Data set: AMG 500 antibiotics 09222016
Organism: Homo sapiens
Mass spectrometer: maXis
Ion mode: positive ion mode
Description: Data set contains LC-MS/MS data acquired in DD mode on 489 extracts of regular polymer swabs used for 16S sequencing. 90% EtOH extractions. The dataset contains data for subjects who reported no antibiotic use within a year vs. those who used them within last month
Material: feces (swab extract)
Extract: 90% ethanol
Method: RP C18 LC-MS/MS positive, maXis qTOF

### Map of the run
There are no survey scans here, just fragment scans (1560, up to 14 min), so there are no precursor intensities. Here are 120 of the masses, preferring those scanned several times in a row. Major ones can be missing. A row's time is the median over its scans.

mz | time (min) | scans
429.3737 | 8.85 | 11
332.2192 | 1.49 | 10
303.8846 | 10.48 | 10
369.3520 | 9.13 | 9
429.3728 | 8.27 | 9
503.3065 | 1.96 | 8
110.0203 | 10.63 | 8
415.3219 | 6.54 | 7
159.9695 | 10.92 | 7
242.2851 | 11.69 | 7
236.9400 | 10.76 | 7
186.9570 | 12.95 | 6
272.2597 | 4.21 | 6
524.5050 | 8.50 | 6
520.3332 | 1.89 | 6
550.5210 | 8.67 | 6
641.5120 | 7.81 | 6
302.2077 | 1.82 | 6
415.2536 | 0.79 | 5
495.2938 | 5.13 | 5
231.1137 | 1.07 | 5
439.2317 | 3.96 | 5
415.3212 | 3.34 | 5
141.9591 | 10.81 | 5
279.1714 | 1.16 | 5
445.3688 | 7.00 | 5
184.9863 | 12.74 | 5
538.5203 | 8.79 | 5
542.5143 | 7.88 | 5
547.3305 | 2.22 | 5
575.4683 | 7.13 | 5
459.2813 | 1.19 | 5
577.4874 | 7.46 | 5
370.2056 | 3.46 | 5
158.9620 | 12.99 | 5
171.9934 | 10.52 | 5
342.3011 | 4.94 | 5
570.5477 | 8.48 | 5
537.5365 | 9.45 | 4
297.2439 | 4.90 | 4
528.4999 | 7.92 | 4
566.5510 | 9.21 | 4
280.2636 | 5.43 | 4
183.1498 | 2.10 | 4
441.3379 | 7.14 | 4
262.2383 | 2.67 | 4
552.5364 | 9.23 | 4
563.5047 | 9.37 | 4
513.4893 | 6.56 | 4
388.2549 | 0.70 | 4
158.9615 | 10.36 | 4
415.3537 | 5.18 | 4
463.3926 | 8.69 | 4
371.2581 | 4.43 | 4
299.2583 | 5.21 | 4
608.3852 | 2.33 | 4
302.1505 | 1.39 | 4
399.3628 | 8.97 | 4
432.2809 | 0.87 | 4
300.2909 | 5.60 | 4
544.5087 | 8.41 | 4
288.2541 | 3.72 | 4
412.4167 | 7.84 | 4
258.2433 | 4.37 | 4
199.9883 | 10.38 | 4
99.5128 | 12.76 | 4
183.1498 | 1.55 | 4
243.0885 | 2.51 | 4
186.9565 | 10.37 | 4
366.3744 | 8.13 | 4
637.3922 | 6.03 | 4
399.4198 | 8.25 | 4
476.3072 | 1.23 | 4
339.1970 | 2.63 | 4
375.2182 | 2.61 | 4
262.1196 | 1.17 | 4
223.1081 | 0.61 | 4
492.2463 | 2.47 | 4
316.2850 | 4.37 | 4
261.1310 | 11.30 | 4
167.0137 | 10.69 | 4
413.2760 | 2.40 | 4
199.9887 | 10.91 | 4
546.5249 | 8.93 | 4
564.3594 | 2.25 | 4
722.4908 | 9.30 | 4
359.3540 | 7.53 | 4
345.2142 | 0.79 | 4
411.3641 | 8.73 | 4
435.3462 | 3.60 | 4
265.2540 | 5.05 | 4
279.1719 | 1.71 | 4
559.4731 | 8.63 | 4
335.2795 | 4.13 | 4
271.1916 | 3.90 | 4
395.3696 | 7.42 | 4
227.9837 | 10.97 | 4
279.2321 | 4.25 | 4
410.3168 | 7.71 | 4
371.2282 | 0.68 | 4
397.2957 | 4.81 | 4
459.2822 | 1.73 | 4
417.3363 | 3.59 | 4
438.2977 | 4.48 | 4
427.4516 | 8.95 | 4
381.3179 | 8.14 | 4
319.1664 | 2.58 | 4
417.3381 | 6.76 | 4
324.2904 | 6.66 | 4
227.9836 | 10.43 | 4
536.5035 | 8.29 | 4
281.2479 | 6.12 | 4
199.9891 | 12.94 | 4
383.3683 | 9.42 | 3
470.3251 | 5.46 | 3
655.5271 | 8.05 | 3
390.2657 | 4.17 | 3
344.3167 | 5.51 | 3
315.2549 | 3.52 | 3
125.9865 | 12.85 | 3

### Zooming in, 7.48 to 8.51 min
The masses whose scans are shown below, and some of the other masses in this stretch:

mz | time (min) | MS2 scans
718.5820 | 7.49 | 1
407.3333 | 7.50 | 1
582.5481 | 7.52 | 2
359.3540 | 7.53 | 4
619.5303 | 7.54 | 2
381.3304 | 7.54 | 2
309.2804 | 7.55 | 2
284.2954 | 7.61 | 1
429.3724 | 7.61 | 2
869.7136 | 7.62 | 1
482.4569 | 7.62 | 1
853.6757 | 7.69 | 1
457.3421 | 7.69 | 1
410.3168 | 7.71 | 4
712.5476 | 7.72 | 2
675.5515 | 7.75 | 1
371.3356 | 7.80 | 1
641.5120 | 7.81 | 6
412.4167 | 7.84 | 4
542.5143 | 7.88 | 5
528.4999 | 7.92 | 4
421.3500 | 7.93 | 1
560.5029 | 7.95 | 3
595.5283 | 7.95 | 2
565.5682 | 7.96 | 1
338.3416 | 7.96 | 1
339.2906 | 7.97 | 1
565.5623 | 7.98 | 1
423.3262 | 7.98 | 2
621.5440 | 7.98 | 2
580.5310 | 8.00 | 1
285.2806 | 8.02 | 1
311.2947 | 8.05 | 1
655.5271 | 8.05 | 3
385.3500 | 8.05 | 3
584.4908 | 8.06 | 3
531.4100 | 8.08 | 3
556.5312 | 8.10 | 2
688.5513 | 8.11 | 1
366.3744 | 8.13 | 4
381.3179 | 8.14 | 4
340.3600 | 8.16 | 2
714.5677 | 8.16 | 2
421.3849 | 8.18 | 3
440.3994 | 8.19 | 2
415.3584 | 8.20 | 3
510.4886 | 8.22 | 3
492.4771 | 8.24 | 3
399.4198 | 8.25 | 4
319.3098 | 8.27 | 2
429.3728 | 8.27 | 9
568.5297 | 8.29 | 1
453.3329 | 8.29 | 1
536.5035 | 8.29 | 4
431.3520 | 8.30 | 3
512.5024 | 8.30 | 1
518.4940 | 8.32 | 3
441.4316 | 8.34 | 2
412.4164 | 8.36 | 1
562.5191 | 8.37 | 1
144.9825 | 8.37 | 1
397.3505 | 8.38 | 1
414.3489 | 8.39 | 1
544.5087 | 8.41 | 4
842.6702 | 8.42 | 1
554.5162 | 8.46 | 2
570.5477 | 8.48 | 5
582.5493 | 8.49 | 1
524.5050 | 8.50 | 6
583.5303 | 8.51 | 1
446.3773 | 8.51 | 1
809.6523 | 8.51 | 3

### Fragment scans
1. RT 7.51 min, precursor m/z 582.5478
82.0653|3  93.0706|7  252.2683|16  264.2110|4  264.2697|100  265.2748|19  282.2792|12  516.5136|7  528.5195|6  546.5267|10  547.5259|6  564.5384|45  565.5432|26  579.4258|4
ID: Ion C36H72NO4+, likely [M+H]+ of C36H71NO4; structure open. Confidence 0.98. Likely class: Sphingolipids.
Fragment ions:
  564.5384 C36H70NO3+
  546.5267 C36H68NO2+
  516.5136 C35H66NO+
  282.2792 C18H36NO+
  264.2697 C18H34N+
  252.2683 C17H34N+
  93.0706 C7H9+

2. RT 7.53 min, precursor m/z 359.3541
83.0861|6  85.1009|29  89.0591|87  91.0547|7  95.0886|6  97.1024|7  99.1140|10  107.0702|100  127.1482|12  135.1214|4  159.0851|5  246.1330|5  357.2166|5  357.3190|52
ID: Ion C22H47O3+, likely [M+H]+ of C22H46O3; structure open. Confidence 0.95.
Ranked candidates for C22H46O3 [M+H]+:
  2-(2-octadecoxyethoxy)ethanol, CCCCCCCCCCCCCCCCCCOCCOCCO: 0.42
  2-[2-(16-methylheptadecoxy)ethoxy]ethanol, CC(C)CCCCCCCCCCCCCCCOCCOCCO: 0.06
  not listed: 0.52
Fragment ions:
  127.1482 C9H19+
  107.0702 C4H11O3+
  97.1024 C7H13+
  85.1009 C6H13+
  83.0861 C6H11+

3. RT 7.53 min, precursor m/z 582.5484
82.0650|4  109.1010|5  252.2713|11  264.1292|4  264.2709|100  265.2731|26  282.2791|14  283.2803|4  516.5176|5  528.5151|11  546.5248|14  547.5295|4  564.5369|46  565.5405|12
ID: Ion C36H72NO4+, likely [M+H]+ of C36H71NO4; structure open. Confidence 0.98. Likely class: Sphingolipids.
Fragment ions:
  564.5369 C36H70NO3+
  546.5248 C36H68NO2+
  528.5151 C36H66NO+
  516.5176 C35H66NO+
  282.2791 C18H36NO+
  264.2709 C18H34N+
  109.1010 C8H13+
  82.0650 C5H8N+

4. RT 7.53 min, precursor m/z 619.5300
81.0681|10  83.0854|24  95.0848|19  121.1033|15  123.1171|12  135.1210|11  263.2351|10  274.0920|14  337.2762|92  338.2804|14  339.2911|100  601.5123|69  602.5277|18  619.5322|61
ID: Ion C39H71O5+, likely [M+H]+ of C39H70O5; structure open. Confidence 0.90. Likely class: Glycerolipids.
Fragment ions:
  619.5322 C39H71O5+ (precursor)
  339.2911 C21H39O3+
  337.2762 C21H37O3+
  263.2351 C18H31O+
  123.1171 C9H15+
  95.0848 C7H11+
  83.0854 C6H11+

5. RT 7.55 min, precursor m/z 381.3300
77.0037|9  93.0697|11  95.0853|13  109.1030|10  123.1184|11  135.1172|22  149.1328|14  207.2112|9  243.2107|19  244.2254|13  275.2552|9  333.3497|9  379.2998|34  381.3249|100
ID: Low-mass fragments fit 149.1328 C11H17+, 135.1172 C10H15+, 95.0853 C7H11+, 93.0697 C7H9+.

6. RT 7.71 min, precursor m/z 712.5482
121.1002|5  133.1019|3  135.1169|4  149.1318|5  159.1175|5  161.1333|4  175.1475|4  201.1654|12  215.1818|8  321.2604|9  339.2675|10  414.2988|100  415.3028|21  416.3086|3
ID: Ion C44H74NO6+, likely [M+H]+ of C44H73NO6; structure open. Confidence 0.93. Likely class: Steroids and steroid derivatives.
Ranked candidates for C44H73NO6 [M+H]+:
  CCCCCC=CCC=CCCCCCCCC(=O)OC1CCC2(C)C(CCC3C2CC(O)C2(C)C(C(C)CCC(=O)NCC(=O)O)CCC32)C1: 0.48
  not listed: 0.52
Fragment ions:
  414.2988 C26H40NO3+
  339.2675 C24H35O+
  321.2604 C24H33+
  201.1654 C15H21+
  159.1175 C12H15+
  149.1318 C11H17+
  121.1002 C9H13+

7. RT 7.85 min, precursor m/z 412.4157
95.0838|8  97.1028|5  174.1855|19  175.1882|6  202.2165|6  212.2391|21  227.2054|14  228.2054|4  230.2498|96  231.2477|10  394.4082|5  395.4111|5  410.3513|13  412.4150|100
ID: Ion C26H54NO2+, likely [M+H]+ of C26H53NO2; structure open. Confidence 0.76. Likely class: Fatty Acyls.
Fragment ions:
  412.4150 C26H54NO2+ (precursor)
  230.2498 C14H32NO+
  212.2391 C14H30N+
  202.2165 C12H28NO+
  174.1855 C10H24NO+

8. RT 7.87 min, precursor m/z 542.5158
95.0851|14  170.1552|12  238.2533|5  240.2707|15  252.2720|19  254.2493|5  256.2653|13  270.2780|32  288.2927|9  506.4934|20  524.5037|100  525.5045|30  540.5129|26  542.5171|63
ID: Ion C33H68NO4+, likely [M+H]+ of C33H67NO4; structure open. Confidence 0.94. Likely class: Sphingolipids.
Fragment ions:
  524.5037 C33H66NO3+
  506.4934 C33H64NO2+
  270.2780 C17H36NO+
  256.2653 C16H34NO+
  254.2493 C16H32NO+
  240.2707 C16H34N+
  238.2533 C16H32N+
  170.1552 C10H20NO+
  95.0851 C7H11+

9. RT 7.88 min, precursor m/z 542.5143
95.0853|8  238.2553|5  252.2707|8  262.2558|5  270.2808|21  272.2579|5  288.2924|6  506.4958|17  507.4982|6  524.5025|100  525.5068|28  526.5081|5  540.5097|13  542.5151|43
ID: Ion C33H68NO4+, likely [M+H]+ of C33H67NO4; structure open. Confidence 0.96. Likely class: Sphingolipids.
Fragment ions:
  524.5025 C33H66NO3+
  506.4958 C33H64NO2+
  272.2579 C16H34NO2+
  270.2808 C17H36NO+
  252.2707 C17H34N+
  95.0853 C7H11+

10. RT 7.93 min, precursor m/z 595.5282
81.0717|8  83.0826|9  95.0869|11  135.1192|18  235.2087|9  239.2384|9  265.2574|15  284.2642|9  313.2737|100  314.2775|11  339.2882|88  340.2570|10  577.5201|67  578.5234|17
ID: Tentative composition C37H71O5+.
Fragment ions:
  577.5201 C37H69O4+
  339.2882 C21H39O3+
  313.2737 C19H37O3+
  239.2384 C16H31O+
  95.0869 C7H11+

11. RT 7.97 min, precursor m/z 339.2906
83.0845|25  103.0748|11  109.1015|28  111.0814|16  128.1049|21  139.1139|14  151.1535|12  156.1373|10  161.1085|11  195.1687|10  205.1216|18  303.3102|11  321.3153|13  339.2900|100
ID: Tentative composition C21H39O3+. Possibly formed in the source.

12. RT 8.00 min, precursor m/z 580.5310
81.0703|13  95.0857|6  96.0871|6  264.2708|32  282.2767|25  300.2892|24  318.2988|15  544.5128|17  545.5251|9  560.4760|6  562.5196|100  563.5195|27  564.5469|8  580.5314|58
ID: A weak lead: Cer 36:2;O3, C36H69NO4, [M+H]+. Confidence 0.60.
Fragment ions:
  580.5314 C36H70NO4+ (precursor)
  562.5196 C36H68NO3+
  544.5128 C36H66NO2+
  318.2988 C18H40NO3+
  300.2892 C18H38NO2+
  264.2708 C18H34N+
  95.0857 C7H11+
  81.0703 C6H9+

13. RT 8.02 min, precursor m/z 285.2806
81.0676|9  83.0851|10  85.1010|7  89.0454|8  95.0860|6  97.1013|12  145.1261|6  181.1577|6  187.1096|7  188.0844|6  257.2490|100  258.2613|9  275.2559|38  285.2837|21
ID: Tentatively ethyl hexadecanoate, CCCCCCCCCCCCCCCC(=O)OCC or a related isomer (C18H36O2, [M+H]+). Confidence 0.57. Likely class: Fatty Acyls.
Ranked candidates for C18H36O2 [M+H]+:
  ethyl hexadecanoate, CCCCCCCCCCCCCCCC(=O)OCC: 0.33
  not listed: 0.67
Fragment ions:
  257.2490 C16H33O2+
  97.1013 C7H13+
  95.0860 C7H11+
  85.1010 C6H13+
  83.0851 C6H11+

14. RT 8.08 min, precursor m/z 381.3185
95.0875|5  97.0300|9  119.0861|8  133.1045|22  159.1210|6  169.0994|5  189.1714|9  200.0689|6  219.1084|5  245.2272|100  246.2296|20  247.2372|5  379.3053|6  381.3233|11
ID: Candidate ion formulas, none certain: C24H45OS+, score 0.08. Low-mass fragments fit 119.0861 C9H11+.

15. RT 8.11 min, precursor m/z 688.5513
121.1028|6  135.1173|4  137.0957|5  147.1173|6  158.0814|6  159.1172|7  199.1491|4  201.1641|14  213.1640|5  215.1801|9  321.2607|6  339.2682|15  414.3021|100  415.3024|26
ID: Tentatively CCCCCCCCCCCCCCCC(=O)OC1CCC2(C)C(CCC3C2CC(O)C2(C)C(C(C)CCC(=O)NCC(=O)O)CCC32)C1 or a related isomer (C42H73NO6, [M+H]+). Confidence 0.52. Likely class: Steroids and steroid derivatives.
Ranked candidates for C42H73NO6 [M+H]+:
  CCCCCCCCCCCCCCCC(=O)OC1CCC2(C)C(CCC3C2CC(O)C2(C)C(C(C)CCC(=O)NCC(=O)O)CCC32)C1: 0.20
  CCCCCCCCCCCCCCCC(=O)OC1CC2C(CCC3CC(O)CCC32C)C2CCC(C(C)CCC(=O)NCC(=O)O)C12C (in silico): 0.07
  CCCCCCCCCCCCCCCC(=O)OC1CC2CC(O)CCC2(C)C2CCC3(C)C(C(C)CCC(=O)NCC(=O)O)CCC3C12 (in silico): 0.03
  not listed: 0.70
Fragment ions:
  414.3021 C26H40NO3+
  339.2682 C24H35O+
  215.1801 C16H23+
  213.1640 C16H21+
  201.1641 C15H21+
  199.1491 C15H19+
  159.1172 C12H15+
  158.0814 C7H12NO3+
  147.1173 C11H15+
  137.0957 C9H13O+

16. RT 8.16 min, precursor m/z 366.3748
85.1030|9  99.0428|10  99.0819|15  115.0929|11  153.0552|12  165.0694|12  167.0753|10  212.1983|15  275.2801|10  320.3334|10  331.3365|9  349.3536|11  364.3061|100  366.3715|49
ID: The ion is C24H48NO+. A better scan would help confirm this.

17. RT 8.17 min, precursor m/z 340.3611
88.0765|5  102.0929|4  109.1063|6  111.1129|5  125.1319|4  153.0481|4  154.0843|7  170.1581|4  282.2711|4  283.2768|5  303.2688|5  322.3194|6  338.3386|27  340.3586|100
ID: Low-mass fragments fit 125.1319 C9H17+, 88.0765 C4H10NO+.

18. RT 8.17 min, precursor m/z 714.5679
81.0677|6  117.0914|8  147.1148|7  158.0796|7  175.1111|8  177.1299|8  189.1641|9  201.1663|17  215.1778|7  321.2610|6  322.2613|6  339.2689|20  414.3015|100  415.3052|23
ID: Ion C44H76NO6+, likely [M+H]+ of C44H75NO6; structure open. Confidence 0.90. Likely class: Steroids and steroid derivatives.
Ranked candidates for C44H75NO6 [M+H]+:
  CCCCCCCCC=CCCCCCCCC(=O)OC1CCC2(C)C(CCC3C2CC(O)C2(C)C(C(C)CCC(=O)NCC(=O)O)CCC32)C1 (in silico): 0.10
  CCCCCCCCC=CCCCCCCCC(=O)OC1CC2C(CCC3CC(O)CCC32C)C2CCC(C(C)CCC(=O)NCC(=O)O)C12C (in silico): 0.03
  not listed: 0.87
Fragment ions:
  414.3015 C26H40NO3+
  339.2689 C24H35O+
  322.2613 C16H36NO5+
  189.1641 C14H21+
  175.1111 C12H15O+
  117.0914 C6H13O2+

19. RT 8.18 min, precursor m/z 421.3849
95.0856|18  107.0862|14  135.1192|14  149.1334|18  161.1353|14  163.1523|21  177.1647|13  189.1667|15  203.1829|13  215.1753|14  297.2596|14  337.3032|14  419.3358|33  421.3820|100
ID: Low-mass fragments fit 149.1334 C11H17+, 107.0862 C8H11+, 95.0856 C7H11+.

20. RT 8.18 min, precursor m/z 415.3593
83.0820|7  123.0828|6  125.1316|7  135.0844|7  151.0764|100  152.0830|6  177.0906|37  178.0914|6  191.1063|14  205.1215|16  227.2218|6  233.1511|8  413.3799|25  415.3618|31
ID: Tentative composition C28H47O2+. A better scan would help confirm this. Confidence 0.84.
Ranked candidates for C28H46O2 [M+H]+:
  CC(=CCCC1(C)CCc2cc(O)c(C)c(C)c2O1)CCCC(C)CCCC(C)C: 0.10
  CC(C)=CCCC(C)CCCC(C)CCCC1(C)CCc2cc(O)c(C)c(C)c2O1: 0.10
  CC(=CCCC(C)CCCC1(C)CCc2cc(O)c(C)c(C)c2O1)CCCC(C)C: 0.10
  CC(=CCCC(C)CCCC1(C)CCc2c(C)c(O)cc(C)c2O1)CCCC(C)C: 0.05
  dehydro-gamma-tocopherol, Cc1c(O)cc2c(c1C)OC(C)(CCCC(C)CCCC(C)CCCC(C)C)C=C2: 0.04
  not listed: 0.61
Fragment ions:
  415.3618 C28H47O2+ (precursor)
  205.1215 C13H17O2+
  191.1063 C12H15O2+
  177.0906 C11H13O2+
  151.0764 C9H11O2+
  125.1316 C9H17+

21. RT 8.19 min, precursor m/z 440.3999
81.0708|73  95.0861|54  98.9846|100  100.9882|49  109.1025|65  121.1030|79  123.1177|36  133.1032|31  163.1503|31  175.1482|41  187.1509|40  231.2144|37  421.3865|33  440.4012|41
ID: Low-mass fragments fit 123.1177 C9H15+, 109.1025 C8H13+, 95.0861 C7H11+, 81.0708 C6H9+.

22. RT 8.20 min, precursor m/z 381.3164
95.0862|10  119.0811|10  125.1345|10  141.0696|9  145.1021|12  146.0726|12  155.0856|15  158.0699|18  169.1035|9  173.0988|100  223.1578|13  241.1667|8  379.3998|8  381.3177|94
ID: Low-mass fragments fit 155.0856 C12H11+, 145.1021 C11H13+, 141.0696 C11H9+, 119.0811 C4H11N2O2+, 95.0862 C7H11+.

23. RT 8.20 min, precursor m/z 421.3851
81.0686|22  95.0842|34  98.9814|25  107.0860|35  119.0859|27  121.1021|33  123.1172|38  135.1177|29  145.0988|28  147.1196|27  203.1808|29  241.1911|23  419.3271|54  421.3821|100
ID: Low-mass fragments fit 135.1177 C10H15+, 123.1172 C9H15+, 121.1021 C9H13+, 119.0859 C9H11+, 107.0860 C8H11+.

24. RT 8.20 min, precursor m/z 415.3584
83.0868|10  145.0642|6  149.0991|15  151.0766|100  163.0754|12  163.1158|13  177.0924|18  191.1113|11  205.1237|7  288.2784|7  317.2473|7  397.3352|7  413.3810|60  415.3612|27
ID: Tentative composition C28H47O2+. A better scan would help confirm this. Confidence 0.85.
Ranked candidates for C28H46O2 [M+H]+:
  CC(=CCCC1(C)CCc2cc(O)c(C)c(C)c2O1)CCCC(C)CCCC(C)C: 0.11
  CC(C)=CCCC(C)CCCC(C)CCCC1(C)CCc2cc(O)c(C)c(C)c2O1: 0.11
  CC(=CCCC(C)CCCC1(C)CCc2cc(O)c(C)c(C)c2O1)CCCC(C)C: 0.11
  CC(=CCCC(C)CCCC1(C)CCc2c(C)c(O)cc(C)c2O1)CCCC(C)C: 0.06
  dehydro-gamma-tocopherol, Cc1c(O)cc2c(c1C)OC(C)(CCCC(C)CCCC(C)CCCC(C)C)C=C2: 0.05
  not listed: 0.56
Fragment ions:
  415.3612 C28H47O2+ (precursor)
  317.2473 C21H33O2+
  205.1237 C13H17O2+
  177.0924 C11H13O2+
  163.0754 C10H11O2+
  151.0766 C9H11O2+
  145.0642 C10H9O+
  83.0868 C6H11+

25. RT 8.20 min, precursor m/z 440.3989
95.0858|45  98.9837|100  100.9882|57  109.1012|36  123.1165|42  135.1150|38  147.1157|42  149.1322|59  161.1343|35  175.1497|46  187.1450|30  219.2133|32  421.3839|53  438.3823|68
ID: Low-mass fragments fit 149.1322 C11H17+, 123.1165 C9H15+, 109.1012 C8H13+, 95.0858 C7H11+.

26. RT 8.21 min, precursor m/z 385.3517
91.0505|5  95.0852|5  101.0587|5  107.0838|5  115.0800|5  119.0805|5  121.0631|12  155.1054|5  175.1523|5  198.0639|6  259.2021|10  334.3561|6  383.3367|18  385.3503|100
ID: Low-mass fragments fit 119.0805 C4H11N2O2+, 95.0852 C7H11+.

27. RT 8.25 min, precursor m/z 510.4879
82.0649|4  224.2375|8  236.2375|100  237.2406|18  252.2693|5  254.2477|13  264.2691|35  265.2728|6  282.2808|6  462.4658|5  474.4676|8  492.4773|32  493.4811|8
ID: [M+H]+ of Cer 32:1;O2, C32H63NO3 (rule-based lipid annotation). Sum composition; the individual chains are not resolved.
Fragment ions:
  492.4773 C32H62NO2+
  474.4676 C32H60NO+
  462.4658 C31H60NO+
  282.2808 C18H36NO+
  264.2691 C18H34N+
  254.2477 C16H32NO+
  252.2693 C17H34N+
  236.2375 C16H30N+
  224.2375 C15H30N+
  82.0649 C5H8N+

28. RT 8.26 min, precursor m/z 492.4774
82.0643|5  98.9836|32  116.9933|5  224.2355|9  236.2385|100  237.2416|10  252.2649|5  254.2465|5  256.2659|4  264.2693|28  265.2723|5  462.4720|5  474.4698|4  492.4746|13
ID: Elutes with scan 27, and the two masses fit one molecule, C32H63NO3, as [M+H]+ there and [M+H-H2O]+ here. A weak lead: Cer 32:1;O2, C32H63NO3, [M+H-H2O]+. Confidence 0.58.
Fragment ions:
  492.4746 C32H62NO2+ (precursor)
  474.4698 C32H60NO+
  264.2693 C18H34N+
  254.2465 C16H32NO+
  236.2385 C16H30N+
  82.0643 C5H8N+

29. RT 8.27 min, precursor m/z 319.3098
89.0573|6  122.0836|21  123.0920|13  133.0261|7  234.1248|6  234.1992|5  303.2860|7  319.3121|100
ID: Tentative composition C21H39N2+. A better scan would help confirm this. Confidence 0.63.
Fragment ions:
  319.3121 C21H39N2+ (precursor)
  123.0920 C7H11N2+

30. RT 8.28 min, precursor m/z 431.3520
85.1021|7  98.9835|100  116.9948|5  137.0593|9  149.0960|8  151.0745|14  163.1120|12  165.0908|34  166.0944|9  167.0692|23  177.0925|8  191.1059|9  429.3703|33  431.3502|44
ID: Tentative composition C28H47O3+. A better scan would help confirm this.

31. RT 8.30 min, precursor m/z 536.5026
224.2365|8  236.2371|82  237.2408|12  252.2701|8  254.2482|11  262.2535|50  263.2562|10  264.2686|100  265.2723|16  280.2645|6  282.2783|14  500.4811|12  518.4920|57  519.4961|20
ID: ceramide; Cer 34:2;O2; C34H65NO3; [M+H]+. Sum composition; the individual chains are not resolved.
Fragment ions:
  518.4920 C34H64NO2+
  500.4811 C34H62NO+
  282.2783 C18H36NO+
  280.2645 C18H34NO+
  264.2686 C18H34N+
  262.2535 C18H32N+
  254.2482 C16H32NO+
  252.2701 C17H34N+
  236.2371 C16H30N+
  224.2365 C15H30N+

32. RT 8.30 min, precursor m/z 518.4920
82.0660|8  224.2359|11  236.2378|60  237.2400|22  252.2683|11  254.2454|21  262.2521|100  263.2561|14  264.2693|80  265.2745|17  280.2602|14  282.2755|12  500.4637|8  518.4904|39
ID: Elutes with scan 31, and the two masses fit one molecule, C34H65NO3, as [M+H]+ there and [M+H-H2O]+ here. So this ion is probably C34H64NO2+.
Fragment ions:
  518.4904 C34H64NO2+ (precursor)
  264.2693 C18H34N+
  262.2521 C18H32N+
  252.2683 C17H34N+
  236.2378 C16H30N+
  224.2359 C15H30N+
  82.0660 C5H8N+

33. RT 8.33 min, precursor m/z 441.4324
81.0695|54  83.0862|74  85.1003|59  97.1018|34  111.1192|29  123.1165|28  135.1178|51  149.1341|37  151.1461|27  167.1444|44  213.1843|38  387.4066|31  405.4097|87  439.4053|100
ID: Precursor loses 2 H2O to 405.4097. Low-mass fragments fit 167.1444 C11H19O+, 135.1178 C10H15+, 97.1018 C7H13+, 85.1003 C6H13+, 83.0862 C6H11+, 81.0695 C6H9+.

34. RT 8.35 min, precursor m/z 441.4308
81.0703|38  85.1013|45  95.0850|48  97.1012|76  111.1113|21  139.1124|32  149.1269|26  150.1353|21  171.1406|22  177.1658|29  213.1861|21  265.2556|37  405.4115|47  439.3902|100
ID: Tentative composition C28H57O3+.

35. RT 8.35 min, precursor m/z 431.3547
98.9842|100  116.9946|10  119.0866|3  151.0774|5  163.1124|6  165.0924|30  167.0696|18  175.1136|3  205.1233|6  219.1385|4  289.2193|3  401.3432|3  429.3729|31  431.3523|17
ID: Tentative composition C28H47O3+. A better scan would help confirm this. Some main peaks are unassigned, so the spectrum may be mixed.

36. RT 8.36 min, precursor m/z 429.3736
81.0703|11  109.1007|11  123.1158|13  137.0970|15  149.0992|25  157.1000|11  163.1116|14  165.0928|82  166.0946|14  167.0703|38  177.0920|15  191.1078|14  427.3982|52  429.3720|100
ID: Tentative composition C29H49O2+. Some main peaks are unassigned, so the spectrum may be mixed.

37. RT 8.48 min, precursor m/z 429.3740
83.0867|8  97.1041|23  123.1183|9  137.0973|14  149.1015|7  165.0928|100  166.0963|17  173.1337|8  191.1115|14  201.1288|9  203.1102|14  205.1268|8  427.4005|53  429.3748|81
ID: The ion is C29H49O2+. Some main peaks are unassigned, so the spectrum may be mixed.

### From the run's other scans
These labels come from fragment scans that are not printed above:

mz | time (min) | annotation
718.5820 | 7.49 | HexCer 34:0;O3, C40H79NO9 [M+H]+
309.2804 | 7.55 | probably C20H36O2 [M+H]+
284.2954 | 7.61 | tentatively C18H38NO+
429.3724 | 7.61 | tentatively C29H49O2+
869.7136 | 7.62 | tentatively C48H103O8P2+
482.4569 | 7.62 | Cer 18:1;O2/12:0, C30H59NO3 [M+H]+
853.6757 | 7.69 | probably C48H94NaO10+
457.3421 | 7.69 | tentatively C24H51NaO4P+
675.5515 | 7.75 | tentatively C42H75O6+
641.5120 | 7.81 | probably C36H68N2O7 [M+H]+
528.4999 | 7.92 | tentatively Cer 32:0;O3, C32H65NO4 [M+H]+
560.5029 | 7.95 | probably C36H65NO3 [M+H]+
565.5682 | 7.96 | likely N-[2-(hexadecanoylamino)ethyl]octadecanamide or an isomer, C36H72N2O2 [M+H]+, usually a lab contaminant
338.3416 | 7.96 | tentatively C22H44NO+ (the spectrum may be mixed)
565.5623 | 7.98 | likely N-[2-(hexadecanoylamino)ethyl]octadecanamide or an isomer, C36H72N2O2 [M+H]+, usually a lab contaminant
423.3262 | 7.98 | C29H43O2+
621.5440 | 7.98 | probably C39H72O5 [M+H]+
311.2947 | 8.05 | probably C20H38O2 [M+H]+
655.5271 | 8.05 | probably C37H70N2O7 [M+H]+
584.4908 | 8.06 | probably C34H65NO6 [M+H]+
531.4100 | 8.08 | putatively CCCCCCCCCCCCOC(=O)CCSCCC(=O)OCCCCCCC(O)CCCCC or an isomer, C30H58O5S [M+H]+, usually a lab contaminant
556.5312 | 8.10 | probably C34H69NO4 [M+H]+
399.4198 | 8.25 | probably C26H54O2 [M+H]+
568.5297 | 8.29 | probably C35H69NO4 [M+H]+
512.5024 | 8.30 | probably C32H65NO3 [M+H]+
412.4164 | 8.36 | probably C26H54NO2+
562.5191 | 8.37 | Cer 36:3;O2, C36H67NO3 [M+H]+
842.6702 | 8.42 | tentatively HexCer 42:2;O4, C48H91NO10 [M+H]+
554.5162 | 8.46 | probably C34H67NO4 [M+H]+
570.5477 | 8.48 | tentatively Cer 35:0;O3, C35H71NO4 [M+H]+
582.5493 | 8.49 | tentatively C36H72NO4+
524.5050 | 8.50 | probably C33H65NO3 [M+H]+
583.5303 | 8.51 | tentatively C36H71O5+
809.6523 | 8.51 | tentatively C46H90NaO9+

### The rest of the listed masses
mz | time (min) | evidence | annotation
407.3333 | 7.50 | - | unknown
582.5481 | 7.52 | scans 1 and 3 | probably C36H71NO4 [M+H]+
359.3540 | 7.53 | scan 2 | probably C22H46O3 [M+H]+
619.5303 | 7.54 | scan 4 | probably C39H70O5 [M+H]+
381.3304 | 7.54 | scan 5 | unknown
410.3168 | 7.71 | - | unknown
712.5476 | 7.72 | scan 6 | probably C44H73NO6 [M+H]+
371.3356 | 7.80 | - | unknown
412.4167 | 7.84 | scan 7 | probably C26H53NO2 [M+H]+
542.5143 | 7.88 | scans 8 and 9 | probably C33H67NO4 [M+H]+
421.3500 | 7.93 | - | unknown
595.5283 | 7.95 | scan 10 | tentatively C37H71O5+
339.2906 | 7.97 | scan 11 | tentatively C21H39O3+
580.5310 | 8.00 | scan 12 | tentatively Cer 36:2;O3, C36H69NO4 [M+H]+
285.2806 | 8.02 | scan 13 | tentatively ethyl hexadecanoate or an isomer, C18H36O2 [M+H]+
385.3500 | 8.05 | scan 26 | unknown
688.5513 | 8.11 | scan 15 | tentatively CCCCCCCCCCCCCCCC(=O)OC1CCC2(C)C(CCC3C2CC(O)C2(C)C(C(C)CCC(=O)NCC(=O)O)CCC32)C1 or an isomer, C42H73NO6 [M+H]+
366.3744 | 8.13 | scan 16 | probably C24H48NO+
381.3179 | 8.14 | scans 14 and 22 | unknown
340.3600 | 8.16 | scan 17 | unknown
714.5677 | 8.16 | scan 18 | probably C44H75NO6 [M+H]+
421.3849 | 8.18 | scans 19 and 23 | unknown
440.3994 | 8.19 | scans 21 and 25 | unknown
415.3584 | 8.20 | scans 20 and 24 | tentatively C28H47O2+
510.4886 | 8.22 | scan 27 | Cer 32:1;O2, C32H63NO3 [M+H]+
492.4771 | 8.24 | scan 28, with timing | probably [M+H-H2O]+ of the molecule that gives 510.4886 (Cer 32:1;O2)
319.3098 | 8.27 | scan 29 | tentatively C21H39N2+
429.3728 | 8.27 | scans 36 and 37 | tentatively C29H49O2+ (the spectrum may be mixed)
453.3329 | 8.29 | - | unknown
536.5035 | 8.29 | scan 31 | Cer 34:2;O2, C34H65NO3 [M+H]+
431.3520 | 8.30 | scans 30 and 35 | tentatively C28H47O3+
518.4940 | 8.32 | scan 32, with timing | probably [M+H-H2O]+ of the molecule that gives 536.5035 (Cer 34:2;O2)
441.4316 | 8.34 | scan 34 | tentatively C28H57O3+
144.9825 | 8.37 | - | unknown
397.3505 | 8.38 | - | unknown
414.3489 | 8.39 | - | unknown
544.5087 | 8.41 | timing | probably [M+H-H2O]+ of the molecule that gives 562.5191 (Cer 36:3;O2)
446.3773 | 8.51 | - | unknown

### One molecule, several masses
- At 8.22 min, 2 masses probably come from one molecule, Cer 32:1;O2 (C32H63NO3): 510.4886 [M+H]+ and 492.4771 [M+H-H2O]+.
- At 8.29 min, 2 masses probably come from one molecule, Cer 34:2;O2 (C34H65NO3): 536.5035 [M+H]+ and 518.4940 [M+H-H2O]+.
- At 8.37 min, 2 masses probably come from one molecule, Cer 36:3;O2 (C36H67NO3): 562.5191 [M+H]+ and 544.5087 [M+H-H2O]+.